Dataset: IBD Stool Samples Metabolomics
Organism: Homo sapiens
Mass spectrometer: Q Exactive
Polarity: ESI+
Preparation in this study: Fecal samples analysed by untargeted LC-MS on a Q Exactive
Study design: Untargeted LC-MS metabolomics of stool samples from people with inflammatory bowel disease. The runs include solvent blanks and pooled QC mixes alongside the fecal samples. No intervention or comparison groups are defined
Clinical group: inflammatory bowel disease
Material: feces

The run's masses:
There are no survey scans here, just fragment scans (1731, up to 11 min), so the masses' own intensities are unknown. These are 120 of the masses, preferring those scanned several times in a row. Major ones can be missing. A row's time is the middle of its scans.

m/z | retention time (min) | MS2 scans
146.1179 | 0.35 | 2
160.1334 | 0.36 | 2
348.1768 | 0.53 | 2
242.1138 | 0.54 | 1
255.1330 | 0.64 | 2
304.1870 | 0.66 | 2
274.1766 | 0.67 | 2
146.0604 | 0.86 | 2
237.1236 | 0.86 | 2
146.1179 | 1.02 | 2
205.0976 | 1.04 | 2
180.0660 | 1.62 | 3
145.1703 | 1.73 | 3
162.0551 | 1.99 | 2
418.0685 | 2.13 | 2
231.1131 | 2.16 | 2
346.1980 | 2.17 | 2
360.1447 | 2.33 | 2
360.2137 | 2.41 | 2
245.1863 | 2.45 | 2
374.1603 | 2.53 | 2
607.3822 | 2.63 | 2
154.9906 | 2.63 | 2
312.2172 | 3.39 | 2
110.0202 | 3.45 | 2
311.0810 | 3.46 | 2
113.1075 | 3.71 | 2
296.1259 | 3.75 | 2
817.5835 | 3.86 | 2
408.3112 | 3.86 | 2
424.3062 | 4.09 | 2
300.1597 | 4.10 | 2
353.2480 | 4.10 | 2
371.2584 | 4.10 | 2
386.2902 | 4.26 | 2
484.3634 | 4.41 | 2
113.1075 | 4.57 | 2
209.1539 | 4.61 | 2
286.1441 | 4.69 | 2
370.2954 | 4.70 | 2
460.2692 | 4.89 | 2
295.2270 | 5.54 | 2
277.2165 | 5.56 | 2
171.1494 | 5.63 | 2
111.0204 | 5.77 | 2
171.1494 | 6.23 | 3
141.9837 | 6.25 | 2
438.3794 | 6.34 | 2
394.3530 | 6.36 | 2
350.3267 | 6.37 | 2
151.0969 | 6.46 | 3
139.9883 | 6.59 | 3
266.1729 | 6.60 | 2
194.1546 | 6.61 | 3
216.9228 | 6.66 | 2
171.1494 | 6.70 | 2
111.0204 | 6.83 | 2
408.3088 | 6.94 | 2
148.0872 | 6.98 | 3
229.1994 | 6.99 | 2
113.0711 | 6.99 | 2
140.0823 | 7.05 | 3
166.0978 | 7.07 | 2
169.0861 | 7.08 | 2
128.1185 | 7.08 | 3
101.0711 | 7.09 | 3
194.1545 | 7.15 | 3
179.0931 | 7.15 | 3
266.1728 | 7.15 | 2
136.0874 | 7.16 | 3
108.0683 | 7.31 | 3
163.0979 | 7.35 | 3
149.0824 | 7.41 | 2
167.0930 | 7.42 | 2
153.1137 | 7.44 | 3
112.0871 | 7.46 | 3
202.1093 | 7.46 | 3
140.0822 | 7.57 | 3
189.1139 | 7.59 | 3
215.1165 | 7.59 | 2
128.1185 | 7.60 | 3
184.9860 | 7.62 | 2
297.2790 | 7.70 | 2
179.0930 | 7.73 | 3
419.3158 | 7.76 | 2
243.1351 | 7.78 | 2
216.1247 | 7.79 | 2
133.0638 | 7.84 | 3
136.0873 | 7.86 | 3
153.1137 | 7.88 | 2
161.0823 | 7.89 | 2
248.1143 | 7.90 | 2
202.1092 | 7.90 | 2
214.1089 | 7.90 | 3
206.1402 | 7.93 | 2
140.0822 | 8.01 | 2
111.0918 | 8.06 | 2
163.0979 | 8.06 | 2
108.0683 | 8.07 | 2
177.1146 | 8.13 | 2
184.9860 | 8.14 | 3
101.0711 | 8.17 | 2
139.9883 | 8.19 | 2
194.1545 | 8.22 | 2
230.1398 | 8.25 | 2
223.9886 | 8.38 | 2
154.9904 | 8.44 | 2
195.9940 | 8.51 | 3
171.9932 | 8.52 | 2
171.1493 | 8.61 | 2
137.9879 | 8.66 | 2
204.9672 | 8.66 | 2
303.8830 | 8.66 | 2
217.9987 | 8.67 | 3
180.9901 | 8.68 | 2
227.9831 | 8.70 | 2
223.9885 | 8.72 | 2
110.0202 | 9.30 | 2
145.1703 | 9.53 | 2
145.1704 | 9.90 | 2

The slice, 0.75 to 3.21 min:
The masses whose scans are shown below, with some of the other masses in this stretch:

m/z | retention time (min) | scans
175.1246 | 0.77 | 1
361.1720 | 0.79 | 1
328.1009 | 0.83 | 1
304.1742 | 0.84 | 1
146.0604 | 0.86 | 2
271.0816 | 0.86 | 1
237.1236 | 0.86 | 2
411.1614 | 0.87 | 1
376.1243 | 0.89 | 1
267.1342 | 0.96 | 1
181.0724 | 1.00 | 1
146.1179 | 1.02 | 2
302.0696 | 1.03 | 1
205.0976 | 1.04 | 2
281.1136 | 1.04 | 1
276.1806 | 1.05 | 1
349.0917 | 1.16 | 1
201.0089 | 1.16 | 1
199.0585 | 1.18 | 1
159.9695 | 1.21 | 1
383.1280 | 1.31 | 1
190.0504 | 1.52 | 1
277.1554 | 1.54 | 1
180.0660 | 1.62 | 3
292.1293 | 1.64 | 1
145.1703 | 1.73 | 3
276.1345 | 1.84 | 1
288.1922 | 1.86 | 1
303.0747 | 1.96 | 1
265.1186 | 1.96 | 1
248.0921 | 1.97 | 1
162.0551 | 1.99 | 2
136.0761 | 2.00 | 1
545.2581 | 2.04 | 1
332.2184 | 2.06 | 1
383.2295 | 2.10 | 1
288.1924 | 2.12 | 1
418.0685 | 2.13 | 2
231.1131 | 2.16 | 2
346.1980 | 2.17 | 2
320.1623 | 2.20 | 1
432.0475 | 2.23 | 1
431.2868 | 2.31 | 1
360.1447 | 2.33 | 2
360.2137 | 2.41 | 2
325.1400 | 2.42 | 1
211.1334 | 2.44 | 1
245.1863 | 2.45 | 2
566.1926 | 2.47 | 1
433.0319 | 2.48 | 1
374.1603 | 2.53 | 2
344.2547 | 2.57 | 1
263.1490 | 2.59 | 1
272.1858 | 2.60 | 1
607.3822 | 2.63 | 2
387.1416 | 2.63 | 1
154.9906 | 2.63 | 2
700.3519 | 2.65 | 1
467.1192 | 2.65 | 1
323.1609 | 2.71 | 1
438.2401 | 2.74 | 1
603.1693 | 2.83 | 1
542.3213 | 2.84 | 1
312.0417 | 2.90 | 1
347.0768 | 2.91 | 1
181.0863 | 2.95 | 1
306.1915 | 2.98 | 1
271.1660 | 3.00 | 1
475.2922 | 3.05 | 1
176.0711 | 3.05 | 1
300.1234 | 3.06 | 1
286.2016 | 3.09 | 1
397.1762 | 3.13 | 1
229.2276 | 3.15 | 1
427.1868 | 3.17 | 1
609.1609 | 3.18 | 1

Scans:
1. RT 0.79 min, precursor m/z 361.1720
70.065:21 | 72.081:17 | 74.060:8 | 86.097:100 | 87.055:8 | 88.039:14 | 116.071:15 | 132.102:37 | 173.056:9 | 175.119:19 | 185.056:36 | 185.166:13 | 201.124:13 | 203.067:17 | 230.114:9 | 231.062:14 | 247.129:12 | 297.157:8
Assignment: Likely formula C14H24N4O7 ([M+H]+, ion C14H25N4O7+). Confidence 0.87. Class: Polypeptides.
Peaks: m/z 70.065 C4H8N+ | m/z 72.081 C4H10N+ | m/z 74.060 C3H8NO+ | m/z 86.097 C5H12N+ | m/z 87.055 C3H7N2O+ | m/z 88.039 C3H6NO2+ | m/z 116.071 C5H10NO2+ | m/z 132.102 C6H14NO2+ | m/z 173.056 C6H9N2O4+ | m/z 175.119 C6H15N4O2+ | m/z 185.056 C7H9N2O4+ | m/z 185.166 C10H21N2O+ | m/z 201.124 C9H17N2O3+ | m/z 203.067 C7H11N2O5+ | m/z 230.114 C9H16N3O4+ | m/z 231.062 C8H11N2O6+ | m/z 247.129 C10H19N2O5+ | m/z 297.157 C13H21N4O4+

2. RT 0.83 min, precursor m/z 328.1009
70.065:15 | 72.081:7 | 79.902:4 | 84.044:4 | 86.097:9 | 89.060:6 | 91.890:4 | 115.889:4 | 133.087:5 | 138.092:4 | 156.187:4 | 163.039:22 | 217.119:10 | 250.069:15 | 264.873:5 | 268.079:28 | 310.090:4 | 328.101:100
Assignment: Likely formula C12H19NO8 ([M+Na]+, ion C12H19NNaO8+). Another ion of the same compound would help confirm this. Confidence 0.89.
Peaks: m/z 70.065 C4H8N+ | m/z 72.081 C4H10N+ | m/z 84.044 C4H6NO+ | m/z 86.097 C5H12N+ | m/z 89.060 C4H9O2+ | m/z 133.087 C6H13O3+ | m/z 138.092 C8H12NO+ | m/z 163.039 C9H7O3+ | m/z 250.069 C10H13NNaO5+ | m/z 268.079 C10H15NNaO6+ | m/z 310.090 C12H17NNaO7+ | m/z 328.101 C12H19NNaO8+ precursor

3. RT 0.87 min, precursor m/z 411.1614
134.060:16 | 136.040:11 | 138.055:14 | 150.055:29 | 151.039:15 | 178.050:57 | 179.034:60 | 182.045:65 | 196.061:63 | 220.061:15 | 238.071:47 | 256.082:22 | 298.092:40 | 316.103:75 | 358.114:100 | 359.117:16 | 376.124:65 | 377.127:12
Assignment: [M+NH4]+ of C15H23NO11; a weak lead is CC(=O)NC1C(O)CC(O)(C(=O)O)OC1C(OC(C)=O)C(O)COC(C)=O or something close to it. Confidence 0.51.
Candidates for C15H23NO11 [M+NH4]+, with the chance of each: CC(=O)NC1C(O)CC(O)(C(=O)O)OC1C(OC(C)=O)C(O)COC(C)=O 19% | CC(=O)NC1C(O)CC(O)(C(=O)O)OC1C(O)C(COC(C)=O)OC(C)=O 7% | CC(=O)NC(C(O)CC(=O)C(=O)O)C(O)C(OC(C)=O)C(O)COC(C)=O 6% | other 68%
Peaks: m/z 134.060 C8H8NO+ | m/z 136.040 C7H6NO2+ | m/z 138.055 C7H8NO2+ | m/z 150.055 C8H8NO2+ | m/z 151.039 C8H7O3+ | m/z 178.050 C9H8NO3+ | m/z 179.034 C9H7O4+ | m/z 182.045 C8H8NO4+ | m/z 196.061 C9H10NO4+ | m/z 220.061 C11H10NO4+ | m/z 298.092 C13H16NO7+ | m/z 316.103 C13H18NO8+ | m/z 358.114 C15H20NO9+ | m/z 376.124 C15H22NO10+

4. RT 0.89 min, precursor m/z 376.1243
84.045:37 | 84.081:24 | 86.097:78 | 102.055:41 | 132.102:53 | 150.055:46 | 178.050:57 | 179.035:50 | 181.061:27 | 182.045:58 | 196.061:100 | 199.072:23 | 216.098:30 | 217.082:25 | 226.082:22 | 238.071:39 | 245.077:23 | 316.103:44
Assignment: Appears at about the same time as scan 3, and the two masses fit one molecule, C15H23NO11, as [M+NH4]+ there and [M+H-H2O]+ here. The ion is then C15H22NO10+.
Peaks: m/z 84.045 C4H6NO+ | m/z 84.081 C5H10N+ | m/z 86.097 C5H12N+ | m/z 102.055 C4H8NO2+ | m/z 132.102 C6H14NO2+ | m/z 150.055 C8H8NO2+ | m/z 178.050 C9H8NO3+ | m/z 179.035 C9H7O4+ | m/z 182.045 C8H8NO4+ | m/z 196.061 C9H10NO4+ | m/z 238.071 C11H12NO5+ | m/z 316.103 C13H18NO8+

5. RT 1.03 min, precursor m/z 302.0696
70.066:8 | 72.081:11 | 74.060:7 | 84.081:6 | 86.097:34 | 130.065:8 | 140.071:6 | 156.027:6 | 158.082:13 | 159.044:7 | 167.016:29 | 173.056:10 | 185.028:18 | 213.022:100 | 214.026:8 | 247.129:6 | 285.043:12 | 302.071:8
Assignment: Tentative composition C12H16NO6S+. Confidence 0.54. Class: Carboxylic acids and derivatives.
Peaks: m/z 70.066 C4H8N+ | m/z 72.081 C4H10N+ | m/z 74.060 C3H8NO+ | m/z 84.081 C5H10N+ | m/z 86.097 C5H12N+ | m/z 130.065 C9H8N+ | m/z 140.071 C7H10NO2+ | m/z 158.082 C7H12NO3+ | m/z 159.044 C10H7O2+ | m/z 167.016 C8H7O2S+ | m/z 185.028 C8H9O3S+ | m/z 213.022 C9H9O4S+ | m/z 285.043 C12H13O6S+ | m/z 302.071 C12H16NO6S+ precursor

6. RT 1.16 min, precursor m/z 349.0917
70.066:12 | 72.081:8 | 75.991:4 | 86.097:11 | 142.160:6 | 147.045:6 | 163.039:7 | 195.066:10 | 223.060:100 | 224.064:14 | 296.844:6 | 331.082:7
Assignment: Ranked ion formulas (unconfirmed): C11H18N4O7P+, score 0.08. By mass alone: 86.097 C5H12N+, 72.081 C4H10N+, 70.066 C4H8N+.

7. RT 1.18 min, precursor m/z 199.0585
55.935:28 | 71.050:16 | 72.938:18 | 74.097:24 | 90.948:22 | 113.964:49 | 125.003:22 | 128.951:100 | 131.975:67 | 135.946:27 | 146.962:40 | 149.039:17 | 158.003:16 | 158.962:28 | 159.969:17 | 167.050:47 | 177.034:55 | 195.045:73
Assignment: By mass alone: 71.050 C4H7O+.

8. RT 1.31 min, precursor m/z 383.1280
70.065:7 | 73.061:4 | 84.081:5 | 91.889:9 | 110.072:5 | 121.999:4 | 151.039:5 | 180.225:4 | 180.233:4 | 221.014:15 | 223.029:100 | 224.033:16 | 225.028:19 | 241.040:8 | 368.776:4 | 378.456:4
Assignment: By mass alone: 151.039 C8H7O3+, 110.072 C5H8N3+, 84.081 C5H10N+, 70.065 C4H8N+.

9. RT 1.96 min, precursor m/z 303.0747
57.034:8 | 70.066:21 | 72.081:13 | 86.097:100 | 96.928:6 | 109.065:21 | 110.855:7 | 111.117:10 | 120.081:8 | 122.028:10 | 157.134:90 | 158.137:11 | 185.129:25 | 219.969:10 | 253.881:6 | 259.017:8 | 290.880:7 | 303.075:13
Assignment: [M+K]+ of C13H16N2O4, probably Phenylacetylglutamine, NC(=O)CCC(NC(=O)Cc1ccccc1)C(=O)O. Confidence 0.80. Class: Carboxylic acids and derivatives. Another ion of the same compound would help confirm this.
Peaks: m/z 57.034 C3H5O+ | m/z 70.066 C4H8N+ | m/z 72.081 C4H10N+ | m/z 86.097 C5H12N+ | m/z 109.065 C7H9O+ | m/z 120.081 C8H10N+ | m/z 303.075 C13H16KN2O4+ precursor

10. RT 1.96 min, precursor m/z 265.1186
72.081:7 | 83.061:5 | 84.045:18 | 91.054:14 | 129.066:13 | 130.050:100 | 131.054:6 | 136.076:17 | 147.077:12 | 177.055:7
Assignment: Comes out with scan 9, and the two masses fit one molecule, C13H16N2O4, as [M+K]+ there and [M+H]+ here. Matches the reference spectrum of Phenylacetylglutamine. Formula C13H16N2O4, ion [M+H]+, structure NC(=O)CCC(NC(=O)Cc1ccccc1)C(=O)O.
Peaks: m/z 83.061 C4H7N2+ | m/z 84.045 C4H6NO+ | m/z 91.054 C7H7+ benzyl/tropylium | m/z 129.066 C5H9N2O2+ | m/z 130.050 C5H8NO3+ (piece *C(CCC(N)=O)C(=O)O) | m/z 136.076 C8H10NO+ (piece *NC(=O)Cc1ccccc1) | m/z 147.077 C5H11N2O3+ (piece *NC(CCC(N)=O)C(=O)O)

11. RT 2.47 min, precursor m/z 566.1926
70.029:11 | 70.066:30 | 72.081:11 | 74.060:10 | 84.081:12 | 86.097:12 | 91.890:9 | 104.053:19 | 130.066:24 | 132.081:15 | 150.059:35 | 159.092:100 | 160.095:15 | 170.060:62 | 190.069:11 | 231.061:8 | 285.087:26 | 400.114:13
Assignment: Tentative composition C24H32N5O9S+. Confidence 0.59.
Peaks: m/z 70.029 C3H4NO+ | m/z 70.066 C4H8N+ | m/z 72.081 C4H10N+ | m/z 74.060 C3H8NO+ | m/z 84.081 C5H10N+ | m/z 86.097 C5H12N+ | m/z 104.053 C4H10NS+ | m/z 130.066 C9H8N+ | m/z 132.081 C9H10N+ | m/z 150.059 C5H12NO2S+ | m/z 159.092 C10H11N2+ | m/z 190.069 C11H12NS+ | m/z 231.061 C8H11N2O6+

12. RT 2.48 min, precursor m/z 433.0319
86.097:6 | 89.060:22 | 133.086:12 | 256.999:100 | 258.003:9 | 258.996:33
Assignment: Precursor loses C6H8O6 to 256.999. By mass alone: 133.086 C6H13O3+, 89.060 C4H9O2+, 86.097 C5H12N+. Possible markers: 89.060 (polyethylene glycol unit).

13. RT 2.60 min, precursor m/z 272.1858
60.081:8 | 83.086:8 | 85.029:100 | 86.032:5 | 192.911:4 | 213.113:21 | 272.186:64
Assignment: Level 3: CAR 7:1 | C14H25NO4 | [M+H]+.
Peaks: m/z 60.081 C3H10N+ | m/z 83.086 C6H11+ | m/z 85.029 C4H5O2+ | m/z 213.113 C11H17O4+ | m/z 272.186 C14H26NO4+ precursor

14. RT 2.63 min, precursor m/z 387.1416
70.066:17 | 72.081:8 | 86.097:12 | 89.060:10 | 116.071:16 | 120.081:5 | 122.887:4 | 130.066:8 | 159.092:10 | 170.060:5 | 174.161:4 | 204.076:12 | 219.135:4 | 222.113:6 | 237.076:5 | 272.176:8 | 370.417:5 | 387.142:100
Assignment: By mass alone: 174.161 C8H20N3O+, 159.092 C10H11N2+, 130.066 C9H8N+, 120.081 C8H10N+, 116.071 C5H10NO2+, 89.060 C4H9O2+, 86.097 C5H12N+, 72.081 C4H10N+, 70.066 C4H8N+. Possible markers: 159.092 (tryptophan immonium), 130.066 (indole methylene), 120.081 (phenylalanine immonium).

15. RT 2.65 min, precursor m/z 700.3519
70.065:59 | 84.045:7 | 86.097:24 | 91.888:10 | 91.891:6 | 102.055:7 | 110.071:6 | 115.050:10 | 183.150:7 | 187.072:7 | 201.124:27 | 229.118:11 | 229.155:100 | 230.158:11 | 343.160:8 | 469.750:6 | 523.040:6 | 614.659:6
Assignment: Likely formula C30H49N7O12 ([M+H]+, ion C30H50N7O12+). Confidence 0.92. Class: Polypeptides.
Peaks: m/z 70.065 C4H8N+ | m/z 84.045 C4H6NO+ | m/z 86.097 C5H12N+ | m/z 102.055 C4H8NO2+ | m/z 110.071 C5H8N3+ | m/z 115.050 C4H7N2O2+ | m/z 183.150 C10H19N2O+ | m/z 201.124 C9H17N2O3+ | m/z 229.118 C10H17N2O4+ | m/z 229.155 C11H21N2O3+ | m/z 343.160 C13H27O10+

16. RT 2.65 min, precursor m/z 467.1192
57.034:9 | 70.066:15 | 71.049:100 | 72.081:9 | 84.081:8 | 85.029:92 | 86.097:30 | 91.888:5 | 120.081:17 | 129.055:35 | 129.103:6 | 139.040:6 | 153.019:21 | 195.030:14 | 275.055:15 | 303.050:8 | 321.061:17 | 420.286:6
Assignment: Precursor loses C6H10O4 to 321.061. By mass alone: 139.040 C7H7O3+, 129.103 C6H13N2O+, 129.055 C6H9O3+, 120.081 C8H10N+, 86.097 C5H12N+, 85.029 C4H5O2+, 84.081 C5H10N+, 72.081 C4H10N+, 71.049 C4H7O+, 70.066 C4H8N+, 57.034 C3H5O+. Possible markers: 120.081 (phenylalanine immonium), 86.097 (leucine or isoleucine immonium).

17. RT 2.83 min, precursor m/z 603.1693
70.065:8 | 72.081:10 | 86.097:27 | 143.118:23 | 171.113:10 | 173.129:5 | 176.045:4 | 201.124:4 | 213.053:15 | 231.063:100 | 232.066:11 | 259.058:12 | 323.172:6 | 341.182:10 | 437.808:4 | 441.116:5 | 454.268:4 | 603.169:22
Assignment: By mass alone: 173.129 C8H17N2O2+, 171.113 C8H15N2O2+, 143.118 C7H15N2O+, 86.097 C5H12N+, 72.081 C4H10N+, 70.065 C4H8N+. Possible markers: 86.097 (leucine or isoleucine immonium).

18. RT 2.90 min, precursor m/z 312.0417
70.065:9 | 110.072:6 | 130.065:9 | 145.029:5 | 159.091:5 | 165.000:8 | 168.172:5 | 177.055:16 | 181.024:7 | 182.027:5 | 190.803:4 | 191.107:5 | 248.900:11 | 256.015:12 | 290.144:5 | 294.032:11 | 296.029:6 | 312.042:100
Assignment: Precursor loses H2O to 294.032. By mass alone: 130.065 C9H8N+, 110.072 C5H8N3+, 70.065 C4H8N+. Possible markers: 130.065 (indole methylene), 110.072 (histidine immonium), 70.065 (proline immonium).

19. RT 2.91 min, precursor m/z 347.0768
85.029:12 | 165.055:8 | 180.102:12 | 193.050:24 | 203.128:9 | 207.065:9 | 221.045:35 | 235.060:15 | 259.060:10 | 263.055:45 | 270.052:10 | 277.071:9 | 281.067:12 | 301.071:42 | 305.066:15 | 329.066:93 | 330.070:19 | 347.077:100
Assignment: The ion is C17H15O8+. Confidence 0.99.
Peaks: m/z 85.029 C4H5O2+ | m/z 165.055 C9H9O3+ | m/z 193.050 C10H9O4+ | m/z 207.065 C11H11O4+ | m/z 221.045 C11H9O5+ | m/z 235.060 C12H11O5+ | m/z 259.060 C14H11O5+ | m/z 263.055 C13H11O6+ | m/z 270.052 C15H10O5+• | m/z 277.071 C14H13O6+ | m/z 281.067 C13H13O7+ | m/z 301.071 C16H13O6+ | m/z 305.066 C15H13O7+ | m/z 329.066 C17H13O7+ | m/z 347.077 C17H15O8+ precursor

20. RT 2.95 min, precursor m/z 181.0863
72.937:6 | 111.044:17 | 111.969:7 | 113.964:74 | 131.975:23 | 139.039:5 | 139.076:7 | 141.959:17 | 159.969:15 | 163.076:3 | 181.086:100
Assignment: Tentative composition C10H13O3+. Much of the strong signal is not assigned to this ion.

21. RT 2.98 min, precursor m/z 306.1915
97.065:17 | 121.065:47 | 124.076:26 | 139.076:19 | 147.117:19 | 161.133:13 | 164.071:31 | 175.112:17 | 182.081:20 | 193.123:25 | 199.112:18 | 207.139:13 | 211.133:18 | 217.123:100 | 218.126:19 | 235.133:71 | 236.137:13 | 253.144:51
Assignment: The ion is C14H28NO6+. Confidence 0.99.
Peaks: m/z 97.065 C6H9O+ | m/z 121.065 C8H9O+ | m/z 139.076 C8H11O2+ | m/z 147.117 C11H15+ | m/z 161.133 C12H17+ | m/z 164.071 C9H10NO2+ | m/z 175.112 C12H15O+ | m/z 193.123 C12H17O2+ | m/z 207.139 C13H19O2+ | m/z 211.133 C12H19O3+ | m/z 217.123 C14H17O2+ | m/z 235.133 C14H19O3+ | m/z 253.144 C14H21O4+

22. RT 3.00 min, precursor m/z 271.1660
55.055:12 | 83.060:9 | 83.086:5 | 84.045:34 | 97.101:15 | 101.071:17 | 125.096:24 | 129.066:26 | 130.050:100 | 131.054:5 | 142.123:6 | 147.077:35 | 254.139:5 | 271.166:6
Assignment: Likely formula C13H22N2O4 ([M+H]+, ion C13H23N2O4+). Confidence 0.90.
Peaks: m/z 55.055 C4H7+ | m/z 83.060 C4H7N2+ | m/z 83.086 C6H11+ | m/z 84.045 C4H6NO+ | m/z 97.101 C7H13+ | m/z 101.071 C4H9N2O+ | m/z 125.096 C8H13O+ | m/z 129.066 C5H9N2O2+ | m/z 130.050 C5H8NO3+ | m/z 142.123 C8H16NO+ | m/z 147.077 C5H11N2O3+ | m/z 254.139 C13H20NO4+ | m/z 271.166 C13H23N2O4+ precursor

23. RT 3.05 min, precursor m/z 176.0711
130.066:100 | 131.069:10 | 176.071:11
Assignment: Likely formula C10H9NO2 ([M+H]+, ion C10H10NO2+). Confidence 0.95.
Candidates for C10H9NO2 [M+H]+, with the chance of each: Indole-3-acetic acid, O=C(O)Cc1c[nH]c2ccccc12 32% | other 68%
Peaks: m/z 130.066 C9H8N+ | m/z 176.071 C10H10NO2+ precursor

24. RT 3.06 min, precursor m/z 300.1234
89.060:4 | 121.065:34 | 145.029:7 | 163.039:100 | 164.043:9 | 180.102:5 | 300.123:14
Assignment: Putatively n-trans-caffeoyltyramine (C17H17NO4, [M+H]+): O=C(C=Cc1ccc(O)c(O)c1)NCCc1ccc(O)cc1.
Peaks: m/z 121.065 C8H9O+ (piece *CCc1ccc(O)cc1) | m/z 145.029 C9H5O2+ | m/z 163.039 C9H7O3+ caffeoyl acylium | m/z 300.123 C17H18NO4+ precursor

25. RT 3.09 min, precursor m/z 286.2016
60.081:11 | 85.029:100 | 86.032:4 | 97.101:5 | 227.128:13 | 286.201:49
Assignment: The ion is C15H28NO4+. Confidence 1.00.
Peaks: m/z 60.081 C3H10N+ | m/z 85.029 C4H5O2+ | m/z 97.101 C7H13+ | m/z 227.128 C12H19O4+ | m/z 286.201 C15H28NO4+ precursor

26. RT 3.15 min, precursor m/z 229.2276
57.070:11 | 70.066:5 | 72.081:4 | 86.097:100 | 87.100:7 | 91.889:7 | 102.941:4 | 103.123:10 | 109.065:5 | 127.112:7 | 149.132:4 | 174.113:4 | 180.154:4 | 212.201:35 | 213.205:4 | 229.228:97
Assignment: [M+H]+ of C13H28N2O; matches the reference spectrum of C(N)CCCCNC(=O)CCCCCCC.
Peaks: m/z 57.070 C4H9+ (piece *CCCC) | m/z 86.097 C5H12N+ (piece *CCCCCN) | m/z 103.123 C5H15N2+ (piece *NCCCCCN) | m/z 127.112 C8H15O+ (piece *C(=O)CCCCCCC) | m/z 212.201 C13H26NO+ | m/z 229.228 C13H29N2O+ precursor

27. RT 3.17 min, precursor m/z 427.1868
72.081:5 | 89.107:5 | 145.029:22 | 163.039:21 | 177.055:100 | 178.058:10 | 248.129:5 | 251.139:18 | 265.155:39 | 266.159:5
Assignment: Likely formula C23H26N2O6 ([M+H]+, ion C23H27N2O6+). Confidence 1.00.
Candidates for C23H26N2O6 [M+H]+, with the chance of each: COc1cc(C=CC(=O)NCCCCNC(=O)C=Cc2ccc(O)c(O)c2)ccc1O (in silico) 20% | other 80%
Peaks: m/z 72.081 C4H10N+ | m/z 89.107 C4H13N2+ | m/z 145.029 C9H5O2+ | m/z 163.039 C9H7O3+ | m/z 177.055 C10H9O3+ | m/z 248.129 C14H18NO3+ | m/z 251.139 C13H19N2O3+ | m/z 265.155 C14H21N2O3+

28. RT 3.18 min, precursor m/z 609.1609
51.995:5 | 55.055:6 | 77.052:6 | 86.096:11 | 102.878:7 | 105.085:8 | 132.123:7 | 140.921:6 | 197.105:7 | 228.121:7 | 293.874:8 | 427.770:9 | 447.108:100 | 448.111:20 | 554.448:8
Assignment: Precursor loses C6H10O5 to 447.108. By mass alone: 86.096 C5H12N+.

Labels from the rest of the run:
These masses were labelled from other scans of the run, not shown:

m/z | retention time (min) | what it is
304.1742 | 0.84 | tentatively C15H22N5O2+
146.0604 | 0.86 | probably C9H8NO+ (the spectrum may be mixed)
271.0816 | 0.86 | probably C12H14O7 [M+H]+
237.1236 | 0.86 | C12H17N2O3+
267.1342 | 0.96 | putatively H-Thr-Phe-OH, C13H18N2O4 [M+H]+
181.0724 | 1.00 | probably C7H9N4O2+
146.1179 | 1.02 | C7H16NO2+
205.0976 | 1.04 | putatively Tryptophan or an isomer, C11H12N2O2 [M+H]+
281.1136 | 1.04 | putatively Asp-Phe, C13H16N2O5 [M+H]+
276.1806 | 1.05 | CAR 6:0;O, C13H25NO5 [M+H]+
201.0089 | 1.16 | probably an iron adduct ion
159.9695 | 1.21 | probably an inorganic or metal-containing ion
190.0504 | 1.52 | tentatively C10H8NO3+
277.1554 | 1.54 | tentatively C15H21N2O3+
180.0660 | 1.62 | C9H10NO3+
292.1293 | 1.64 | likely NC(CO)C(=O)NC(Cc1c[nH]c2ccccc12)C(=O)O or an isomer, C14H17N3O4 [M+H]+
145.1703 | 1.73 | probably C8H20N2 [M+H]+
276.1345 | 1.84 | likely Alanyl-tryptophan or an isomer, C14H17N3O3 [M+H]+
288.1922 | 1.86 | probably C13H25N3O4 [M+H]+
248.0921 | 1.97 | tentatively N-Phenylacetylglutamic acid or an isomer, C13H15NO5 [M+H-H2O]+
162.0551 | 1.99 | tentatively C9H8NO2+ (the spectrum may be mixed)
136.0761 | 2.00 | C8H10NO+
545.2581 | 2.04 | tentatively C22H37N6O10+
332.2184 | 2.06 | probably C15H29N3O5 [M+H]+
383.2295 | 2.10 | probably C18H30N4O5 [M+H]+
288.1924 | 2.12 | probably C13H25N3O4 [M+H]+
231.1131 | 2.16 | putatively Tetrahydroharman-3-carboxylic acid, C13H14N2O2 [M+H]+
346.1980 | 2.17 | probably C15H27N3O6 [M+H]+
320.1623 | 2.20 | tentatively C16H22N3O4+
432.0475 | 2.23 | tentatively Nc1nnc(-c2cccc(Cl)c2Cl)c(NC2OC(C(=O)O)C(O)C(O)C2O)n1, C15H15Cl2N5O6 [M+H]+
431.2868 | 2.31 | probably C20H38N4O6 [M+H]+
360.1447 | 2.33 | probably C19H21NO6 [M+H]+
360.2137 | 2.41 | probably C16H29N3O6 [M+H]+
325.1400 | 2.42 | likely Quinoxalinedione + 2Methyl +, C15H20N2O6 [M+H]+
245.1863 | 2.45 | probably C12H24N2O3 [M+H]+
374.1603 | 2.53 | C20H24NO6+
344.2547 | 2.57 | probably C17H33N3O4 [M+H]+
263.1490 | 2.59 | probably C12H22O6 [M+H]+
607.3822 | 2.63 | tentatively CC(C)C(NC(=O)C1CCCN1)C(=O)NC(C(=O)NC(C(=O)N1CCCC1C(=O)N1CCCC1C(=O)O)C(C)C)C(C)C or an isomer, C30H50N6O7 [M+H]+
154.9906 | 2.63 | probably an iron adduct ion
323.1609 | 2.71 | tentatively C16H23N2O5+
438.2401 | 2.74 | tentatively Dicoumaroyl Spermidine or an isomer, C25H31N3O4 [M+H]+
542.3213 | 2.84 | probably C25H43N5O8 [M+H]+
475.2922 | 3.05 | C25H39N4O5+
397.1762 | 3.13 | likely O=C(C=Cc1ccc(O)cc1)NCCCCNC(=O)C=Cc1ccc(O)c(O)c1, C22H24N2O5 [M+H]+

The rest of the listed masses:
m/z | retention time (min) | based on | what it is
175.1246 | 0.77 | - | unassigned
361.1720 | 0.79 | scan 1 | probably C14H24N4O7 [M+H]+
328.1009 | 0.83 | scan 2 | probably C12H19NO8 [M+Na]+
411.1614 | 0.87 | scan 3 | tentatively CC(=O)NC1C(O)CC(O)(C(=O)O)OC1C(OC(C)=O)C(O)COC(C)=O or an isomer, C15H23NO11 [M+NH4]+
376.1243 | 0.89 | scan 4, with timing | probably [M+H-H2O]+ of the molecule that gives 411.1614 (C15H23NO11)
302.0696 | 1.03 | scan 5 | tentatively C12H16NO6S+
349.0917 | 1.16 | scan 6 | unassigned
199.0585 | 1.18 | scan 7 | unassigned
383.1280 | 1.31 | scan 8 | unassigned
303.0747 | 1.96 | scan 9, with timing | probably [M+K]+ of the molecule that gives 265.1186 (putatively Phenylacetylglutamine)
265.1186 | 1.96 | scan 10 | putatively Phenylacetylglutamine, C13H16N2O4 [M+H]+
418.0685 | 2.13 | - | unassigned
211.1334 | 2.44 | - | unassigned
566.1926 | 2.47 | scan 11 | tentatively C24H32N5O9S+
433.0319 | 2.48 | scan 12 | unassigned
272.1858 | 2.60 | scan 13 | CAR 7:1, C14H25NO4 [M+H]+
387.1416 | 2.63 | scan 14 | unassigned
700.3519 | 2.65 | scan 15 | probably C30H49N7O12 [M+H]+
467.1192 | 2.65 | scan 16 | unassigned
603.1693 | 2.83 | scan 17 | unassigned
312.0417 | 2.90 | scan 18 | unassigned
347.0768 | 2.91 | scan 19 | C17H15O8+
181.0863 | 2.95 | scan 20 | tentatively C10H13O3+ (the spectrum may be mixed)
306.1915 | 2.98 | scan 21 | C14H28NO6+
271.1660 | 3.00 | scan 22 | probably C13H22N2O4 [M+H]+
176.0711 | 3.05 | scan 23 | probably C10H9NO2 [M+H]+
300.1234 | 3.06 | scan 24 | putatively n-trans-caffeoyltyramine, C17H17NO4 [M+H]+
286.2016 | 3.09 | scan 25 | C15H28NO4+
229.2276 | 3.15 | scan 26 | putatively CCCCCCCC(=O)NCCCCCN, C13H28N2O [M+H]+
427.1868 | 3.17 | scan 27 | probably C23H26N2O6 [M+H]+
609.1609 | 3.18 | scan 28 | unassigned

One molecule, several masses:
- At 0.87 min, 2 masses probably come from one molecule, tentatively CC(=O)NC1C(O)CC(O)(C(=O)O)OC1C(OC(C)=O)C(O)COC(C)=O or an isomer (C15H23NO11): 411.1614 [M+NH4]+ and 376.1243 [M+H-H2O]+.
- At 1.96 min, 2 masses probably come from one molecule, putatively Phenylacetylglutamine (C13H16N2O4): 265.1186 [M+H]+ and 303.0747 [M+K]+.